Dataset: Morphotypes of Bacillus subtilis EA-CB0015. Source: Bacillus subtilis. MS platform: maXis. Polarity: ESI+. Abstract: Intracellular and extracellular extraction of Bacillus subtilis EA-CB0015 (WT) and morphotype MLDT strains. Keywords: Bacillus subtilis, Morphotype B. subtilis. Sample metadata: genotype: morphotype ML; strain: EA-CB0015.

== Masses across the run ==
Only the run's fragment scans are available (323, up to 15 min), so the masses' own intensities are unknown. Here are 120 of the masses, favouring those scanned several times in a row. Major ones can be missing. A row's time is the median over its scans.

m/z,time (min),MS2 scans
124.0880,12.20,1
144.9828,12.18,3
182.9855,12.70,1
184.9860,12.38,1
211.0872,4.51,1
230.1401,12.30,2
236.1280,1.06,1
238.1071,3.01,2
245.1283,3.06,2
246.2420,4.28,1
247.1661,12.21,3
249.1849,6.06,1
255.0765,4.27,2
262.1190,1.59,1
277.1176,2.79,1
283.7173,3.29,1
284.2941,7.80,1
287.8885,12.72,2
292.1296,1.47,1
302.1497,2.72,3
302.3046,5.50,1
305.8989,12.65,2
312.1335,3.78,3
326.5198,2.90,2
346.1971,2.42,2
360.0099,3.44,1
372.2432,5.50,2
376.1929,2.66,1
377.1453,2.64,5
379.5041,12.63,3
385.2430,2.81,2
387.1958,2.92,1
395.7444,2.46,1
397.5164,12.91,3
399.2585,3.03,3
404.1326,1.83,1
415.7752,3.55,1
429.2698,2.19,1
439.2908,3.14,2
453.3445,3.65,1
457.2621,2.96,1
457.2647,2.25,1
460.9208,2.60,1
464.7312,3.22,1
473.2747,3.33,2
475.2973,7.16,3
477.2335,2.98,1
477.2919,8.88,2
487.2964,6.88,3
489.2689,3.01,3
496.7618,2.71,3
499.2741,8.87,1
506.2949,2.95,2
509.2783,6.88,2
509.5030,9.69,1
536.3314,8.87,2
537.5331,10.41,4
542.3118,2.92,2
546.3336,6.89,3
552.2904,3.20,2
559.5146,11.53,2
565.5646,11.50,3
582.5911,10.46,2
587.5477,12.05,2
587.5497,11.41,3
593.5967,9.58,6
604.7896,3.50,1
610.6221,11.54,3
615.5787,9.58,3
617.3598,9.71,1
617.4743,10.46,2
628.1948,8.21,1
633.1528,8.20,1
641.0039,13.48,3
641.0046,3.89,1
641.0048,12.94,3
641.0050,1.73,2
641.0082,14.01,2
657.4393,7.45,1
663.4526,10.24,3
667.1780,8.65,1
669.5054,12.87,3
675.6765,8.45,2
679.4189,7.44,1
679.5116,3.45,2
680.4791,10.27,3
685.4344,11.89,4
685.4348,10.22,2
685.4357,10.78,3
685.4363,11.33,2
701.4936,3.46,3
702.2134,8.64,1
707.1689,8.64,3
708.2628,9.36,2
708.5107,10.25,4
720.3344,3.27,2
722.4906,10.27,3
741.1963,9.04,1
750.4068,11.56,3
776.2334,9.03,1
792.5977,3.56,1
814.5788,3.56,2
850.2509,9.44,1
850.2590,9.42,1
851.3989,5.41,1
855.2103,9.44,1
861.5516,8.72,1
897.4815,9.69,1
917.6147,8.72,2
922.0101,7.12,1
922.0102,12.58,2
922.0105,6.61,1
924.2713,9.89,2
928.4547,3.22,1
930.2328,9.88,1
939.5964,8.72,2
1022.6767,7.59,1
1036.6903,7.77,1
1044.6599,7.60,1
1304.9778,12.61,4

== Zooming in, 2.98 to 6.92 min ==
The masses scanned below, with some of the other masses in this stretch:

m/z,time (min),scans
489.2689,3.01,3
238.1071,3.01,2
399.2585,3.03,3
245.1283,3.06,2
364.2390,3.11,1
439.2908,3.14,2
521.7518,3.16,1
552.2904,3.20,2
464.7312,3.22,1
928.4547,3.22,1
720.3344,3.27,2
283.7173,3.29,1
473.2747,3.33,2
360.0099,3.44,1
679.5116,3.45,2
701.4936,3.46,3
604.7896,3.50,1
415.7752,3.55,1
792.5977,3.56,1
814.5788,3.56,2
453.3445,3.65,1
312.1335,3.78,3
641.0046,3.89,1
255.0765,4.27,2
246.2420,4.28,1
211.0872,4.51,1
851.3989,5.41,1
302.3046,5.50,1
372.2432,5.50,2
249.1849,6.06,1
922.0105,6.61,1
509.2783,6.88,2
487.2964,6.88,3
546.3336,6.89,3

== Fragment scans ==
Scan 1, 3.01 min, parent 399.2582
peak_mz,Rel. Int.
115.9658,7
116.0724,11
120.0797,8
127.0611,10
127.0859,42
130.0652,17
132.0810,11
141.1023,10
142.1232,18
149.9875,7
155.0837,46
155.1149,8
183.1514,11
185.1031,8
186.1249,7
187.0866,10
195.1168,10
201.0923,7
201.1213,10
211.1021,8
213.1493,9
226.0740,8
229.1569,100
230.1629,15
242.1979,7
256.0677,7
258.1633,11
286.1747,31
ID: Tentative composition C19H35N4O5+.
Possible structures for C19H34N4O5 [M+H]+ (probability):
- CCC(C)C(N)C(=O)N1CCCC1C(=O)NCC(=O)NC(C(=O)O)C(C)CC (0.10)
- CCC(C)C(NC(=O)C1CCCN1C(=O)C(NC(=O)C(C)N)C(C)C)C(=O)O (0.09)
- CCC(C)C(N)C(=O)NCC(=O)N1CCCC1C(=O)NC(C(=O)O)C(C)CC (in silico) (0.05)
- not listed (0.76)
Peak formulas, by exact mass:
- 116.0724 = C5H10NO2+
- 120.0797 = C8H10N+
- 127.0611 = C4H7N4O+
- 127.0859 = C6H11N2O+
- 130.0652 = C9H8N+
- 132.0810 = C9H10N+
- 141.1023 = C7H13N2O+
- 142.1232 = C8H16NO+
- 185.1031 = C7H13N4O2+
- 186.1249 = C8H16N3O2+
- 187.0866 = C11H11N2O+
- 195.1168 = C15H15+
- 201.0923 = C13H13O2+
- 213.1493 = C12H21O3+
- 229.1569 = C11H21N2O3+
- 286.1747 = C13H24N3O4+

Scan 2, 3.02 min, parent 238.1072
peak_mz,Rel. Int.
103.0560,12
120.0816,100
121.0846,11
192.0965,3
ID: Likely formula C12H15NO4 ([M+H]+, ion C12H16NO4+). This scan alone may not settle the call.
Peak formulas, by exact mass:
- 103.0560 = C8H7+
- 120.0816 = C8H10N+

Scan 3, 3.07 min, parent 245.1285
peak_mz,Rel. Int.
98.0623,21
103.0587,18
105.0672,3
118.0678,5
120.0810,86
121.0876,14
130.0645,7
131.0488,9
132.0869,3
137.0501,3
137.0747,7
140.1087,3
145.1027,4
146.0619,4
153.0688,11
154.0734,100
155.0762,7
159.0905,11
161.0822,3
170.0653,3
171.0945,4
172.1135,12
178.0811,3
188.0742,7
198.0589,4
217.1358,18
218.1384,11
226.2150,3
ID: [M+H]+ of C14H16N2O2; a weak lead is cyclo(L-Phe-D-Pro), O=C1NC(Cc2ccccc2)C(=O)N2CCCC12 or something close to it. Likely class: Carboxylic acids and derivatives.
Peak formulas, by exact mass:
- 120.0810 = C8H10N+
- 130.0645 = C9H8N+
- 131.0488 = C9H7O+
- 145.1027 = C11H13+
- 172.1135 = C12H14N+ (loss of C2H3NO2)
- 217.1358 = C13H17N2O+ (loss of CO)

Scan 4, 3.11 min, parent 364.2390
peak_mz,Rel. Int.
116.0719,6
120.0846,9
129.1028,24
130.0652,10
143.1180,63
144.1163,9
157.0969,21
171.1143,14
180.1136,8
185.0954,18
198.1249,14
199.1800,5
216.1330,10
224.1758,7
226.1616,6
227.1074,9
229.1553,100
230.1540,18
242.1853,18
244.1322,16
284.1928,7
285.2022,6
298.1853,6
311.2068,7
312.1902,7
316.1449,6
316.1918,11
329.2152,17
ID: Tentative composition C23H30N3O+.

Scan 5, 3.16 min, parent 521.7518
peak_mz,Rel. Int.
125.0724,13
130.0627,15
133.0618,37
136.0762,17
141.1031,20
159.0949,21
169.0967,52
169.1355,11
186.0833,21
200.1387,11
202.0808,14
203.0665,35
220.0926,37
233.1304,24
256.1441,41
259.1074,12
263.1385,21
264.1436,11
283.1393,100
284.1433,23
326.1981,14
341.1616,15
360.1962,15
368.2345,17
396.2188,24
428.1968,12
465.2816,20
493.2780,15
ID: Fragments with one fitting formula: 169.1355 C9H17N2O+, 125.0724 C6H9N2O+. No confident formula. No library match.

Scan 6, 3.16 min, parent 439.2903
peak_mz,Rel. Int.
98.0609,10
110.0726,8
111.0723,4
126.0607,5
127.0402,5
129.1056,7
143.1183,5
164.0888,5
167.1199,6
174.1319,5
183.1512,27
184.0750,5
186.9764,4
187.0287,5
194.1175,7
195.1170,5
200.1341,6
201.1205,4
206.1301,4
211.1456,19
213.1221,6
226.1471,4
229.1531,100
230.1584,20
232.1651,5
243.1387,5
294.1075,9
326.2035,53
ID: Tentative composition C22H39N4O5+.

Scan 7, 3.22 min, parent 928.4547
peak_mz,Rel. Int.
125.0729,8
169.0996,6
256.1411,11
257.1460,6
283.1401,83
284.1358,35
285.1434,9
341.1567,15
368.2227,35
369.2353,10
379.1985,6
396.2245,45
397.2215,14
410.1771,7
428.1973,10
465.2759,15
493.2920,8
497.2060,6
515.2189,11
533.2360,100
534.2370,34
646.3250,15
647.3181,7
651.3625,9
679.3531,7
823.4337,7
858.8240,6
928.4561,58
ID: Tentative composition C42H62N11O13+.

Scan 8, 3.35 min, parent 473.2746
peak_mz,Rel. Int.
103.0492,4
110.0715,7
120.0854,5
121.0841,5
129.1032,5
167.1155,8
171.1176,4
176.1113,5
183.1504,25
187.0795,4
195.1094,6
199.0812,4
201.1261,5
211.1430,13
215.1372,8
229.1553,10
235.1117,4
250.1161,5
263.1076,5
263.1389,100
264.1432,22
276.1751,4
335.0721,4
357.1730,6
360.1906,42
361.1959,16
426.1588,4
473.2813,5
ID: Tentative composition C25H37N4O5+.
Peak formulas, by exact mass:
- 103.0492 = C3H7N2O2+
- 110.0715 = C5H8N3+
- 129.1032 = C6H13N2O+
- 167.1155 = C4H15N4O3+
- 171.1176 = C13H15+
- 183.1504 = C10H19N2O+
- 195.1094 = C5H15N4O4+
- 211.1430 = C11H19N2O2+
- 229.1553 = C11H21N2O3+
- 263.1389 = C14H19N2O3+
- 276.1751 = C20H22N+
- 360.1906 = C19H26N3O4+
- 473.2813 = precursor

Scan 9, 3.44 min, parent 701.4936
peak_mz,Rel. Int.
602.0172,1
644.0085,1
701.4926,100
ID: Tentative composition C36H66N6NaO6+. Another ion of the same compound would help confirm this.

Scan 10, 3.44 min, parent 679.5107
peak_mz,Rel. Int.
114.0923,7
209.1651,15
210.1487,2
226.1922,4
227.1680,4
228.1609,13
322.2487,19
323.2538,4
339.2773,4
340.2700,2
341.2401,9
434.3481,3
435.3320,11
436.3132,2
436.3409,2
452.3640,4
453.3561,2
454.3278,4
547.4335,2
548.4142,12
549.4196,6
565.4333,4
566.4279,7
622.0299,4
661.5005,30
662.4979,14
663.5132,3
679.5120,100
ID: Tentative composition C36H67N6O6+.
Peak formulas, by exact mass:
- 114.0923 = C6H12NO+
- 209.1651 = C12H21N2O+
- 210.1487 = C12H20NO2+
- 226.1922 = C12H24N3O+
- 228.1609 = C12H22NO3+
- 339.2773 = C18H35N4O2+
- 340.2700 = C17H34N5O2+
- 341.2401 = C13H33N4O6+
- 436.3132 = C19H42N5O6+
- 452.3640 = C24H46N5O3+
- 454.3278 = C24H44N3O5+
- 548.4142 = C30H54N5O4+
- 565.4333 = C31H57N4O5+
- 566.4279 = C30H56N5O5+
- 661.5005 = C36H65N6O5+ (loss of H2O)
- 679.5120 = precursor

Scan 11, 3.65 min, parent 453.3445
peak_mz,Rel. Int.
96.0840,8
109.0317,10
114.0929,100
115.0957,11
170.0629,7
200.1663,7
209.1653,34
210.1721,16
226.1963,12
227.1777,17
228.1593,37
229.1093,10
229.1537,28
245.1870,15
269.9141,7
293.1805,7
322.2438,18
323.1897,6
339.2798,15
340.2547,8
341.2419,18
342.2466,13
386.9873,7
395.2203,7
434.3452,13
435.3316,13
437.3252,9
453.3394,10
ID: Composition C24H45N4O4+; not identified further. This scan alone may not settle the call.
Peak formulas, by exact mass:
- 114.0929 = C6H12NO+
- 200.1663 = C11H22NO2+
- 209.1653 = C12H21N2O+
- 227.1777 = C12H23N2O2+
- 228.1593 = C12H22NO3+
- 229.1093 = C12H13N4O+
- 229.1537 = C11H21N2O3+
- 245.1870 = C12H25N2O3+
- 339.2798 = C23H35N2+
- 341.2419 = C18H33N2O4+
- 342.2466 = C22H32NO2+
- 435.3316 = C24H43N4O3+ (loss of H2O)
- 453.3394 = precursor

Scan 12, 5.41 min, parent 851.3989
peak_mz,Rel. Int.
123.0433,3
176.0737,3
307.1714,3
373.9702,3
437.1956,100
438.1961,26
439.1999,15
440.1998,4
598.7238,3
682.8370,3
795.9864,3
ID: Tentative composition C48H60NaO12+.

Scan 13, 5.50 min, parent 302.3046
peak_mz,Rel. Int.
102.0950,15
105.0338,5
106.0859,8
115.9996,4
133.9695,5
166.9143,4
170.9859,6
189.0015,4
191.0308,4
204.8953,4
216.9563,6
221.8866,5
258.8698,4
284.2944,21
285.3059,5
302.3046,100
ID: Likely formula C18H39NO2 ([M+H]+, ion C18H40NO2+).

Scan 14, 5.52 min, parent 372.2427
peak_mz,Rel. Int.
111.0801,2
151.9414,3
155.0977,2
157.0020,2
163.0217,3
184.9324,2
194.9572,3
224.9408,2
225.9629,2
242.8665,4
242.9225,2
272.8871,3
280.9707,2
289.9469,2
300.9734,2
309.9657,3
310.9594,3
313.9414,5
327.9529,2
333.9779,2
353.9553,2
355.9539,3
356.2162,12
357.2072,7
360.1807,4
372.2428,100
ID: Tentative composition C25H30N3+.

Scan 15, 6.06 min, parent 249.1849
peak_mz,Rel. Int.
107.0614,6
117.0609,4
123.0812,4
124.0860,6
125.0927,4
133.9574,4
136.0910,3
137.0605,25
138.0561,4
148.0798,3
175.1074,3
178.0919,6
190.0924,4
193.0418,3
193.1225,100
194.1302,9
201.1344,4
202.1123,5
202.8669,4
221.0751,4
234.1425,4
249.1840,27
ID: Tentatively 3',5'-Bis(tert-butyl)-4'-hydroxyacetophenone, CC(=O)c1cc(C(C)(C)C)c(O)c(C(C)(C)C)c1 (C16H24O2, [M+H]+). This scan alone may not settle the call.
Possible structures for C16H24O2 [M+H]+ (probability):
- 3',5'-Bis(tert-butyl)-4'-hydroxyacetophenone, CC(=O)c1cc(C(C)(C)C)c(O)c(C(C)(C)C)c1 (0.62)
- not listed (0.38)
Peak formulas, by exact mass:
- 137.0605 = C8H9O2+
- 193.1225 = C12H17O2+ (loss of C4H8)
- 249.1840 = precursor

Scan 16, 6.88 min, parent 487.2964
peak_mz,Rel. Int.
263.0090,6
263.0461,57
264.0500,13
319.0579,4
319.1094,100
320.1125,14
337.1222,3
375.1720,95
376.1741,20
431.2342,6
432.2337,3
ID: Tentatively CC(C)(C)c1cc2c(c(C(C)(C)C)c1)OP(=O)(O)Oc1c(cc(C(C)(C)C)cc1C(C)(C)C)C2 (C29H43O4P, [M+H]+). Likely class: Organic phosphoric acids and derivatives.
Possible structures for C29H43O4P [M+H]+ (probability):
- CC(C)(C)c1cc2c(c(C(C)(C)C)c1)OP(=O)(O)Oc1c(cc(C(C)(C)C)cc1C(C)(C)C)C2 (0.52)
- CC(C)(C)c1ccc2c(C(C)(C)C)c1Cc1c(C(C)(C)C)ccc(c1C(C)(C)C)OP(=O)(O)O2 (0.04)
- COP1(=O)Oc2c(cc(C(C)(C)C)cc2C(C)(C)C)-c2cc(C(C)(C)C)cc(C(C)(C)C)c2O1 (0.04)
- CC(C)(C)c1cc2c(c(C(C)(C)C)c1)Cc1c(cc(C(C)(C)C)cc1C(C)(C)C)OP(=O)(O)O2 (0.04)
- not listed (0.36)
Peak formulas, by exact mass:
- 263.0461 = C13H12O4P+
- 319.1094 = C17H20O4P+
- 375.1720 = C21H28O4P+
- 431.2342 = C25H36O4P+ (loss of C4H8)

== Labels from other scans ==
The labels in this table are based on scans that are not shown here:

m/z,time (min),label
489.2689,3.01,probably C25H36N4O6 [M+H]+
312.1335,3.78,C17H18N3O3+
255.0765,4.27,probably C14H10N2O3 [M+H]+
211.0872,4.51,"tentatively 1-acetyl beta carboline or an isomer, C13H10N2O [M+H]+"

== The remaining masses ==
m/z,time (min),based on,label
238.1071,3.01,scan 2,probably C12H15NO4 [M+H]+
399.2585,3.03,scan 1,tentatively C19H35N4O5+
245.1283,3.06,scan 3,"tentatively cyclo(L-Phe-D-Pro) or an isomer, C14H16N2O2 [M+H]+"
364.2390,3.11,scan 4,tentatively C23H30N3O+
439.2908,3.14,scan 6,tentatively C22H39N4O5+
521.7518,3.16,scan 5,unknown
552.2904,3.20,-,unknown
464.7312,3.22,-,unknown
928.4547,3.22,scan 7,tentatively C42H62N11O13+
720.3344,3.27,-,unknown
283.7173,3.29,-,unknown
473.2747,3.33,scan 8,tentatively C25H37N4O5+
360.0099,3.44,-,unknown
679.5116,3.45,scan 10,tentatively C36H67N6O6+
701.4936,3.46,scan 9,tentatively C36H66N6NaO6+
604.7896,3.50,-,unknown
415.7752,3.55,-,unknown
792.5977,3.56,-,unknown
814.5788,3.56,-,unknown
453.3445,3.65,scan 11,probably C24H45N4O4+
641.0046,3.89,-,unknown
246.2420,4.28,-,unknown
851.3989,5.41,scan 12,tentatively C48H60NaO12+
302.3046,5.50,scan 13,probably C18H39NO2 [M+H]+
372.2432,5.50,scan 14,tentatively C25H30N3+
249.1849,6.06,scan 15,"tentatively 3',5'-Bis(tert-butyl)-4'-hydroxyacetophenone, C16H24O2 [M+H]+, usually a lab contaminant"
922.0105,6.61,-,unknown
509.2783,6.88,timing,"probably [M+Na]+ of the molecule that gives 487.2964 (C29H43O4P), usually a lab contaminant"
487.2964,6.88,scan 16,"tentatively CC(C)(C)c1cc2c(c(C(C)(C)C)c1)OP(=O)(O)Oc1c(cc(C(C)(C)C)cc1C(C)(C)C)C2, C29H43O4P [M+H]+, usually a lab contaminant"
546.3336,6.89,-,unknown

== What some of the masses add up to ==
- At 6.88 min, 2 masses probably come from one molecule, tentatively CC(C)(C)c1cc2c(c(C(C)(C)C)c1)OP(=O)(O)Oc1c(cc(C(C)(C)C)cc1C(C)(C)C)C2 (C29H43O4P), usually a lab contaminant: 487.2964 [M+H]+ and 509.2783 [M+Na]+.